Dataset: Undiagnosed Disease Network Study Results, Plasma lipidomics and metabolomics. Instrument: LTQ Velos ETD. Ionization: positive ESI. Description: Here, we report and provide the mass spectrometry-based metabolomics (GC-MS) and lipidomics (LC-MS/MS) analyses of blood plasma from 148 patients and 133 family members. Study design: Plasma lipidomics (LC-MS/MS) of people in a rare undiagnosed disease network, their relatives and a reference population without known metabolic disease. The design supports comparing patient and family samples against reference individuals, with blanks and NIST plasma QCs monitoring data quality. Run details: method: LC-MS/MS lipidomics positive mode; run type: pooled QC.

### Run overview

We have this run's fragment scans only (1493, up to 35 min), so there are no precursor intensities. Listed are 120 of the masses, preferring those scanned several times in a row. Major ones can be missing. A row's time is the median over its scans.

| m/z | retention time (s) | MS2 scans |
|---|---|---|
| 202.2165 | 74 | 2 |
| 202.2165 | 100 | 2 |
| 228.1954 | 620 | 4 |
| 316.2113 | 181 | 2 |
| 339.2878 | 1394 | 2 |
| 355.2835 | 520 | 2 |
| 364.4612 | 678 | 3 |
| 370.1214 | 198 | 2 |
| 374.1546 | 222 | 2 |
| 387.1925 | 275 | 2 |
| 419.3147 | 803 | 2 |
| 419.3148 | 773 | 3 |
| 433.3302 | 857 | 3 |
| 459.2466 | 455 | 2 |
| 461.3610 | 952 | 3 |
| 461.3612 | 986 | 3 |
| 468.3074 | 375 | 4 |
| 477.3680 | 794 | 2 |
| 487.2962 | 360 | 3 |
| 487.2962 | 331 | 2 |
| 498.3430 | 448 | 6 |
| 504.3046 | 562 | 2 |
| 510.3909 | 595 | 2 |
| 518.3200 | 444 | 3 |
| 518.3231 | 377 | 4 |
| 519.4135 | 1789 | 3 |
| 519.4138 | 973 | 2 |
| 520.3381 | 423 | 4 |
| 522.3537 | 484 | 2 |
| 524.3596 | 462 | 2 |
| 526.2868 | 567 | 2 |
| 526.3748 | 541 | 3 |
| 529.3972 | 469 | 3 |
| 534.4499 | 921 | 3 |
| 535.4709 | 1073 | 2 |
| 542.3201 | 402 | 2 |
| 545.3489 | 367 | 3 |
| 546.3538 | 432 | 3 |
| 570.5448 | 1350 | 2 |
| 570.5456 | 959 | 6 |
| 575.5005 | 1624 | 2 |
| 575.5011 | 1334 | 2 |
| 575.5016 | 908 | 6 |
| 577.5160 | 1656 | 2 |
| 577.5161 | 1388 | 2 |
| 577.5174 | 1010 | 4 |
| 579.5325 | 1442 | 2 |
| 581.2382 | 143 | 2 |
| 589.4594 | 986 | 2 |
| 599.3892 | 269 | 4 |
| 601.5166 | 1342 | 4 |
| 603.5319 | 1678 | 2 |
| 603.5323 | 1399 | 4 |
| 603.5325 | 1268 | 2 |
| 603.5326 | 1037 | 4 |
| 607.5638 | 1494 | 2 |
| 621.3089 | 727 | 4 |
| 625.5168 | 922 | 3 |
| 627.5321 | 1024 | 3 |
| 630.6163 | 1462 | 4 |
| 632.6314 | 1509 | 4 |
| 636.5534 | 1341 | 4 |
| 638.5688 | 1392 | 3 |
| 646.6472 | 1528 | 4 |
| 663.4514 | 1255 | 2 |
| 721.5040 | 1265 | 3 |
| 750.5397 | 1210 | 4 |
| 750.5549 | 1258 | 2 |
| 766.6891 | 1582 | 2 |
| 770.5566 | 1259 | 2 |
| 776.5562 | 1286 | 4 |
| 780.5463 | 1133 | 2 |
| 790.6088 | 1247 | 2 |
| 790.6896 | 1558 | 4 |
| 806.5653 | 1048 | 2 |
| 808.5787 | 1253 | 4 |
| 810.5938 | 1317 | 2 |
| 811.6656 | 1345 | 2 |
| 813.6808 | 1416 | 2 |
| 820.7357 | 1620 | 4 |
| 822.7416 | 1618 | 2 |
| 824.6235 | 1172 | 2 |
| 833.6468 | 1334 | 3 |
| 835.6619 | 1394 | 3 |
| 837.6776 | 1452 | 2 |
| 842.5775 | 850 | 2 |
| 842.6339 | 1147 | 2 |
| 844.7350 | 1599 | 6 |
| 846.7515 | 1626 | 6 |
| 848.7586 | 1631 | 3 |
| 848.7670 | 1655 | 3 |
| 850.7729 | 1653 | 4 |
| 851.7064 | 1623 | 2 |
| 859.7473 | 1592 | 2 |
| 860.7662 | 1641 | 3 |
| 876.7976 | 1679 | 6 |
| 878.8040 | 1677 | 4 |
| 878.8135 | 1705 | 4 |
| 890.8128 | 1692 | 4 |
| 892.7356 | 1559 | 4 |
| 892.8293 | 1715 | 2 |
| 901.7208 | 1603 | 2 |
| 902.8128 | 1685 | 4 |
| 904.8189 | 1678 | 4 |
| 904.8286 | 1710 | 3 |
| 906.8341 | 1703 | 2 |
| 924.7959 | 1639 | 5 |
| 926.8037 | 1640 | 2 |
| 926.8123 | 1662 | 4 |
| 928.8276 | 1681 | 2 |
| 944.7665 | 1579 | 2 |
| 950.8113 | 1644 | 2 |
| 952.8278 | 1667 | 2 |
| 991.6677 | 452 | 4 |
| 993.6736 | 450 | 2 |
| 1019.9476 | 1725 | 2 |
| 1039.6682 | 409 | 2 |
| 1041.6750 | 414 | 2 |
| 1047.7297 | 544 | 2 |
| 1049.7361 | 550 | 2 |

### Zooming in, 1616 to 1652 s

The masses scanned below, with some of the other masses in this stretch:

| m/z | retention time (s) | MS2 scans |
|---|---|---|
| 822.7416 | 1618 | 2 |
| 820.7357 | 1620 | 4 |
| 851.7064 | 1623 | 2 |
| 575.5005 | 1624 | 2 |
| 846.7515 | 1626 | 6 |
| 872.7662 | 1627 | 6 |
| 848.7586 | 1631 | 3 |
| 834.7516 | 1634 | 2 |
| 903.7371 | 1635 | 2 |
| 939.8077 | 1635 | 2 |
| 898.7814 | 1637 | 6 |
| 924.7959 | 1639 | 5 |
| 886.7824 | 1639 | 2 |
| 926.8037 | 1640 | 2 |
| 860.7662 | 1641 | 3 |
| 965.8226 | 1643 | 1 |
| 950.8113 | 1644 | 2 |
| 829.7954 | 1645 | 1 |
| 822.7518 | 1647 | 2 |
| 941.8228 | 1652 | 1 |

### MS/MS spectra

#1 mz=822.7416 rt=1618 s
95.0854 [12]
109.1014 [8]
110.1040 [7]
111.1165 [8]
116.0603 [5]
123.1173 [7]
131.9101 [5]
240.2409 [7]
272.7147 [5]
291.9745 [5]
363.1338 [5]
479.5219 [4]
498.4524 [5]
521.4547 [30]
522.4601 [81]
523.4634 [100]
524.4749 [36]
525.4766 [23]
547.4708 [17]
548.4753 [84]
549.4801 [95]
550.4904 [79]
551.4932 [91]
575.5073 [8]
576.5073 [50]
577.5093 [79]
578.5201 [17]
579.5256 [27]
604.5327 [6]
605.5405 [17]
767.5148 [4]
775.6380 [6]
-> Best ion formula, uncertain: C51H98NO6+. The selected precursor is its M+2 isotope peak.

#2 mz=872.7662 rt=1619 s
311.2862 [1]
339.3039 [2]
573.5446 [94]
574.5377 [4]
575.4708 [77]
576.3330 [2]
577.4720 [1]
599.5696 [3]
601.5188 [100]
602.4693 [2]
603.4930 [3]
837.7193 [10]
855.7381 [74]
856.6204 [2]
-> Best ion formula, uncertain: C55H102NO6+.
Fragment ions:
  m/z 601.5188 C39H69O4+
  m/z 573.5446 C35H73O5+

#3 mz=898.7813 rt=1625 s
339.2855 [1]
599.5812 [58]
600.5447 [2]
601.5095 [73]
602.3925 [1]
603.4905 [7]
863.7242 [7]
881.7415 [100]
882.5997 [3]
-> Composition C57H104NO6+; not identified further. This scan alone may not settle the call.

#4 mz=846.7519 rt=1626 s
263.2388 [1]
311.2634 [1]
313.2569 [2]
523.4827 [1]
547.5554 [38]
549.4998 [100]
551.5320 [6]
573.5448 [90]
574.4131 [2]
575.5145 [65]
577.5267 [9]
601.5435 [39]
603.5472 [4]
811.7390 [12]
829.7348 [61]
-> Best ion formula, uncertain: C53H100NO6+.

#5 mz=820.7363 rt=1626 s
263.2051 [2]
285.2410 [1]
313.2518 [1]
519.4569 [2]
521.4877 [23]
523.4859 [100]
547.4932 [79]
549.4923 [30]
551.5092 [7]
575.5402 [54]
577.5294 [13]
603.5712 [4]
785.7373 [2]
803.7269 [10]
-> Composition C51H98NO6+; not identified further. This scan alone may not settle the call.

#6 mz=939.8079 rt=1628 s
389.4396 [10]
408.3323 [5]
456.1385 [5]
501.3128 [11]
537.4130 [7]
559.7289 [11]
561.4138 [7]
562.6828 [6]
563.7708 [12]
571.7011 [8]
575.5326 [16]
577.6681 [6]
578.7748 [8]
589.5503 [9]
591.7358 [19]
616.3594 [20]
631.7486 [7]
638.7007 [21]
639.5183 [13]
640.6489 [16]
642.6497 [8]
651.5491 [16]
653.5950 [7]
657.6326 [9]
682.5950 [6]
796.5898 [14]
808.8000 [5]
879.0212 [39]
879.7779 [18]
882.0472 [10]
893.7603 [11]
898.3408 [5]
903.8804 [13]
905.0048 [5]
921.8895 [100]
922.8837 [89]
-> Best ion formula, uncertain: C59H107N2O6+. Another ion of the same compound would help confirm this.

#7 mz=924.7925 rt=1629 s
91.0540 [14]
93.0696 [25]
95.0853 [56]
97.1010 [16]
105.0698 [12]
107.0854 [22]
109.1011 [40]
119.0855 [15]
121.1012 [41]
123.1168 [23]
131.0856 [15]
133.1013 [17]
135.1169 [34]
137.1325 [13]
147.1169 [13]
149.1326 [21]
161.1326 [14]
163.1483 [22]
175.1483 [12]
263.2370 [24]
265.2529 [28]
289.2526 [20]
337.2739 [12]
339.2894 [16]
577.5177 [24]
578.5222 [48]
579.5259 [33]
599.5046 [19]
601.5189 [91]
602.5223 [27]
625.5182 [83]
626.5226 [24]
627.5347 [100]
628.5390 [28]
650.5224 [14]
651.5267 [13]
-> Best ion formula, uncertain: C59H104NO6+.

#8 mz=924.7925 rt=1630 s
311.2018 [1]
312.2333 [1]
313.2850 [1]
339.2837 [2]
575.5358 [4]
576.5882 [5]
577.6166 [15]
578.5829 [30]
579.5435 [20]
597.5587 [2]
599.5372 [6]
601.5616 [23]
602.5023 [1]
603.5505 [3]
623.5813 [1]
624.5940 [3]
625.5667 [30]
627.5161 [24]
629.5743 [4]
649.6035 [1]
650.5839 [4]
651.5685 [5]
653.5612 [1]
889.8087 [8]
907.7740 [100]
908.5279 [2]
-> Best ion formula, uncertain: C59H104NO6+. The selected precursor is its M+2 isotope peak.

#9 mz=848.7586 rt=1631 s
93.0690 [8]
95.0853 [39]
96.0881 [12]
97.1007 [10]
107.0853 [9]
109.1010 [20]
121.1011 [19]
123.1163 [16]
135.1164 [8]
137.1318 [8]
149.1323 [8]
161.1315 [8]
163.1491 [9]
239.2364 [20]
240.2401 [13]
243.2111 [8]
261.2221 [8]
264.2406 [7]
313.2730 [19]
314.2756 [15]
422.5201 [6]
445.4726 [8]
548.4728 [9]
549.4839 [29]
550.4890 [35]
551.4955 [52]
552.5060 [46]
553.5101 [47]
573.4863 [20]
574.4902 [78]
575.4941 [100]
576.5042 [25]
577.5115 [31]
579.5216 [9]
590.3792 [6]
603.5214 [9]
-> Composition C53H100NO6+; not identified further. The selected precursor is its M+2 isotope peak.

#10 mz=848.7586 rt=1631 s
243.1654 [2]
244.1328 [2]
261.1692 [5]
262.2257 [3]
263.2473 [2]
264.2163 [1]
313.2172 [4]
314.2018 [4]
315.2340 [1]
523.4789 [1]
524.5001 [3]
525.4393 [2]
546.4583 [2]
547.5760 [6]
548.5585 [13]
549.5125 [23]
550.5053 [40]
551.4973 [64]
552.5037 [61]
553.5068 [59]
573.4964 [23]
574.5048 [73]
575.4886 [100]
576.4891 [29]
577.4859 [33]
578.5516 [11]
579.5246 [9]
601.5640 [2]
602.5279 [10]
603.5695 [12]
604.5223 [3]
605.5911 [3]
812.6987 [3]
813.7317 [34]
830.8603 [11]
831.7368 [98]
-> Composition C53H100NO6+; not identified further. The selected precursor is its M+2 isotope peak.

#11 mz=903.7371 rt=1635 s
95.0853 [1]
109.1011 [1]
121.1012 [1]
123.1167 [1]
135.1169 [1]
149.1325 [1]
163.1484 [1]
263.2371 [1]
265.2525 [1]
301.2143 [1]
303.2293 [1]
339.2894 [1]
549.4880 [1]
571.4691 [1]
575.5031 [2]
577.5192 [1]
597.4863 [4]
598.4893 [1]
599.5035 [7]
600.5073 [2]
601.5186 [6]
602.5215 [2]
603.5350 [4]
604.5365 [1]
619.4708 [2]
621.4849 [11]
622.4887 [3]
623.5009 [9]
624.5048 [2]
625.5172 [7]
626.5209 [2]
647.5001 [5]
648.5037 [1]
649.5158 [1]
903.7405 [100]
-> Ion C57H100NaO6+, likely [M+Na]+ of C57H100O6; structure open. Likely class: Glycerolipids.
Fragment ions:
  m/z 903.7405 C57H100NaO6+ (precursor)
  m/z 647.5001 C41H68NaO4+
  m/z 619.4708 C39H64NaO4+
  m/z 603.5350 C39H71O4+
  m/z 577.5192 C37H69O4+
  m/z 549.4880 C35H65O4+
  m/z 339.2894 C21H39O3+
  m/z 303.2293 C18H32NaO2+
  m/z 301.2143 C18H30NaO2+
  m/z 265.2525 C18H33O+
  m/z 263.2371 C18H31O+
  m/z 163.1484 C12H19+
  m/z 149.1325 C11H17+
  m/z 135.1169 C10H15+
  m/z 123.1167 C9H15+
  m/z 121.1012 C9H13+
  m/z 109.1011 C8H13+
  m/z 95.0853 C7H11+

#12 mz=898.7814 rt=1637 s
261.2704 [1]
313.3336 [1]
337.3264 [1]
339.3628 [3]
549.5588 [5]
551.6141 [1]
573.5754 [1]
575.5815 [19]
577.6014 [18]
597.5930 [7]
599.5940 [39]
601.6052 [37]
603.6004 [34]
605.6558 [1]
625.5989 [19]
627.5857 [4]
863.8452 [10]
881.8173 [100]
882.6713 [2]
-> Comes out with scan 11, and together they fit one molecule, C57H100O6, as [M+Na]+ there and [M+NH4]+ here. So this ion is probably C57H104NO6+.

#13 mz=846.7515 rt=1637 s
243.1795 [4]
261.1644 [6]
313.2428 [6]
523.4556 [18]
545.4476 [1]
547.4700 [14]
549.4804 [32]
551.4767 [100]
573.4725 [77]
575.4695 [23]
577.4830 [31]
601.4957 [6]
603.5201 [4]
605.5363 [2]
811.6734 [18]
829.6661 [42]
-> Composition C53H100NO6+; not identified further. This scan alone may not settle the call.

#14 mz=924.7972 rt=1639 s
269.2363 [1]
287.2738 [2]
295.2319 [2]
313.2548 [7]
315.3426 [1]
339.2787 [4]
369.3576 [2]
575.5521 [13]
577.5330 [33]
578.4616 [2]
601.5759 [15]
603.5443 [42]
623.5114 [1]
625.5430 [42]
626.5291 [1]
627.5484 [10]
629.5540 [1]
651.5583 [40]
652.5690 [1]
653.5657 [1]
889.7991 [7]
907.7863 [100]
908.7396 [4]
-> Best ion formula, uncertain: C59H106NO6+.
Fragment ions:
  m/z 625.5430 C41H71NO3+•
  m/z 601.5759 C37H77O5+
  m/z 577.5330 C41H69O+
  m/z 575.5521 C42H71+

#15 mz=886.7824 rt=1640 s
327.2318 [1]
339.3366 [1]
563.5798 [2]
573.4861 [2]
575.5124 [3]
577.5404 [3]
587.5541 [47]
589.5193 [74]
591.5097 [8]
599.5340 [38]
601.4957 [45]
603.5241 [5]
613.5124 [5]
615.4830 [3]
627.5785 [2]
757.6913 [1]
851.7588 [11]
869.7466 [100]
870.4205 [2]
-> Composition C56H104NO6+; not identified further. This scan alone may not settle the call.

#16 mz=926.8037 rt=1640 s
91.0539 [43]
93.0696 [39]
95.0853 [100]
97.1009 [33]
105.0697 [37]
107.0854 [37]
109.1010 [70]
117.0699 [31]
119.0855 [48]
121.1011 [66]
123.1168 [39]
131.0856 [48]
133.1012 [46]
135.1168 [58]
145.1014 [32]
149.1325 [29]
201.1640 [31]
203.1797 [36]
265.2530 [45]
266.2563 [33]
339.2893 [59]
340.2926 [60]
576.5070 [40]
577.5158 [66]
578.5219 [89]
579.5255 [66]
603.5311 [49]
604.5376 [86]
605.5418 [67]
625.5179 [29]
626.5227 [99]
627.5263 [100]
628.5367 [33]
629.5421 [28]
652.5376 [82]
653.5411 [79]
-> Best ion formula, uncertain: C59H106NO6+.

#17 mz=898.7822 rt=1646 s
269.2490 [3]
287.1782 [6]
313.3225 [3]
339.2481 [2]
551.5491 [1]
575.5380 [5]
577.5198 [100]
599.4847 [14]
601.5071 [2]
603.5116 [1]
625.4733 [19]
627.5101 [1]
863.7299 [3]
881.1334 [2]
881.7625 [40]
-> Appears at about the same time as scan 11, and together they fit one molecule, C57H100O6, as [M+Na]+ there and [M+NH4]+ here. So this ion is probably C57H104NO6+.
Fragment ions:
  m/z 881.7625 C57H101O6+ (loss of NH3)
  m/z 577.5198 C37H69O4+
  m/z 575.5380 C38H71O3+
  m/z 287.1782 C22H23+

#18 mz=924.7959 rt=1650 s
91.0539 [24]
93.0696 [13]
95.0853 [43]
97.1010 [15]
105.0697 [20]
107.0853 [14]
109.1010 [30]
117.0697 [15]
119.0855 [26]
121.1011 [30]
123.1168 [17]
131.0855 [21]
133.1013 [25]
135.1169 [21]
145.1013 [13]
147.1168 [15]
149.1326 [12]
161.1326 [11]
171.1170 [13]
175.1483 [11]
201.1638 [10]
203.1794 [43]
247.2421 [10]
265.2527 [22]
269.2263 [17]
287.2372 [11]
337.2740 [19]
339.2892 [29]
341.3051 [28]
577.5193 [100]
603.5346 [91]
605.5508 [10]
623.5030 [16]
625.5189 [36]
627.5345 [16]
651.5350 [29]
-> Level 3: TG 56:6 | C59H102O6 | [M+NH4]+.
Fragment ions:
  m/z 651.5350 C43H71O4+
  m/z 627.5345 C41H71O4+
  m/z 625.5189 C41H69O4+
  m/z 623.5030 C41H67O4+
  m/z 605.5508 C39H73O4+
  m/z 603.5346 C39H71O4+
  m/z 577.5193 C37H69O4+
  m/z 341.3051 C21H41O3+
  m/z 339.2892 C21H39O3+
  m/z 337.2740 C21H37O3+
  m/z 287.2372 C20H31O+
  m/z 269.2263 C20H29+
  m/z 265.2527 C18H33O+
  m/z 247.2421 C18H31+
  m/z 203.1794 C15H23+
  m/z 201.1638 C15H21+
  m/z 175.1483 C13H19+
  m/z 171.1170 C13H15+
  m/z 161.1326 C12H17+
  m/z 149.1326 C11H17+
  m/z 147.1168 C11H15+
  m/z 145.1013 C11H13+
  m/z 135.1169 C10H15+
  m/z 133.1013 C10H13+
  m/z 131.0855 C10H11+
  m/z 123.1168 C9H15+
  m/z 121.1011 C9H13+
  m/z 119.0855 C9H11+
  m/z 117.0697 C9H9+
  m/z 109.1010 C8H13+
  m/z 107.0853 C8H11+
  m/z 105.0697 C8H9+
  m/z 97.1010 C7H13+
  m/z 95.0853 C7H11+
  m/z 93.0696 C7H9+
  m/z 91.0539 C7H7+

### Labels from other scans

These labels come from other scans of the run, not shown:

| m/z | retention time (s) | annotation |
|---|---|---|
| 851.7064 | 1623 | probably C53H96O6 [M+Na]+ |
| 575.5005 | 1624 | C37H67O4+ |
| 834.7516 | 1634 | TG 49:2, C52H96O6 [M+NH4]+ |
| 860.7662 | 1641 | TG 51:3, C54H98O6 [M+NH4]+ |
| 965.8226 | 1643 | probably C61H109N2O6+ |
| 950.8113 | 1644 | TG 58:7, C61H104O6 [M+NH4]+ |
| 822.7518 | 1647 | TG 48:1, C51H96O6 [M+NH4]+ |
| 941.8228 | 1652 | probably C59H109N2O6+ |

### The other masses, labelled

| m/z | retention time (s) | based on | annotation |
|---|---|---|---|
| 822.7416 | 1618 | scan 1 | perhaps an isotope peak of C51H98NO6+ |
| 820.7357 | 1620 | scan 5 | probably C51H98NO6+ |
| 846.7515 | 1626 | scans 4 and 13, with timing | probably [M+NH4]+ of the molecule that gives 851.7064 (C53H96O6) |
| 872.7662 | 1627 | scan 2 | tentatively C55H102NO6+ |
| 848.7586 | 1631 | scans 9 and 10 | perhaps an isotope peak of C53H100NO6+ |
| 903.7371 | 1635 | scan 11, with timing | probably [M+Na]+ of the molecule that gives 898.7814 (C57H100O6) |
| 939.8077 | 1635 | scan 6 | tentatively C59H107N2O6+ |
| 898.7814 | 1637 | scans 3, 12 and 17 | probably C57H100O6 [M+NH4]+ |
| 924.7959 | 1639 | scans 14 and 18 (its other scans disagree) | TG 56:6, C59H102O6 [M+NH4]+ |
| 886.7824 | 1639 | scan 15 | probably C56H104NO6+ |
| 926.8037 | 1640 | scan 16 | perhaps an isotope peak of C59H106NO6+ |
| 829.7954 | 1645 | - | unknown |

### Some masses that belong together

- At 1623 s, 2 masses probably come from one molecule, C53H96O6: 851.7064 [M+Na]+ and 846.7515 [M+NH4]+.
- At 1637 s, 2 masses probably come from one molecule, C57H100O6: 898.7814 [M+NH4]+ and 903.7371 [M+Na]+.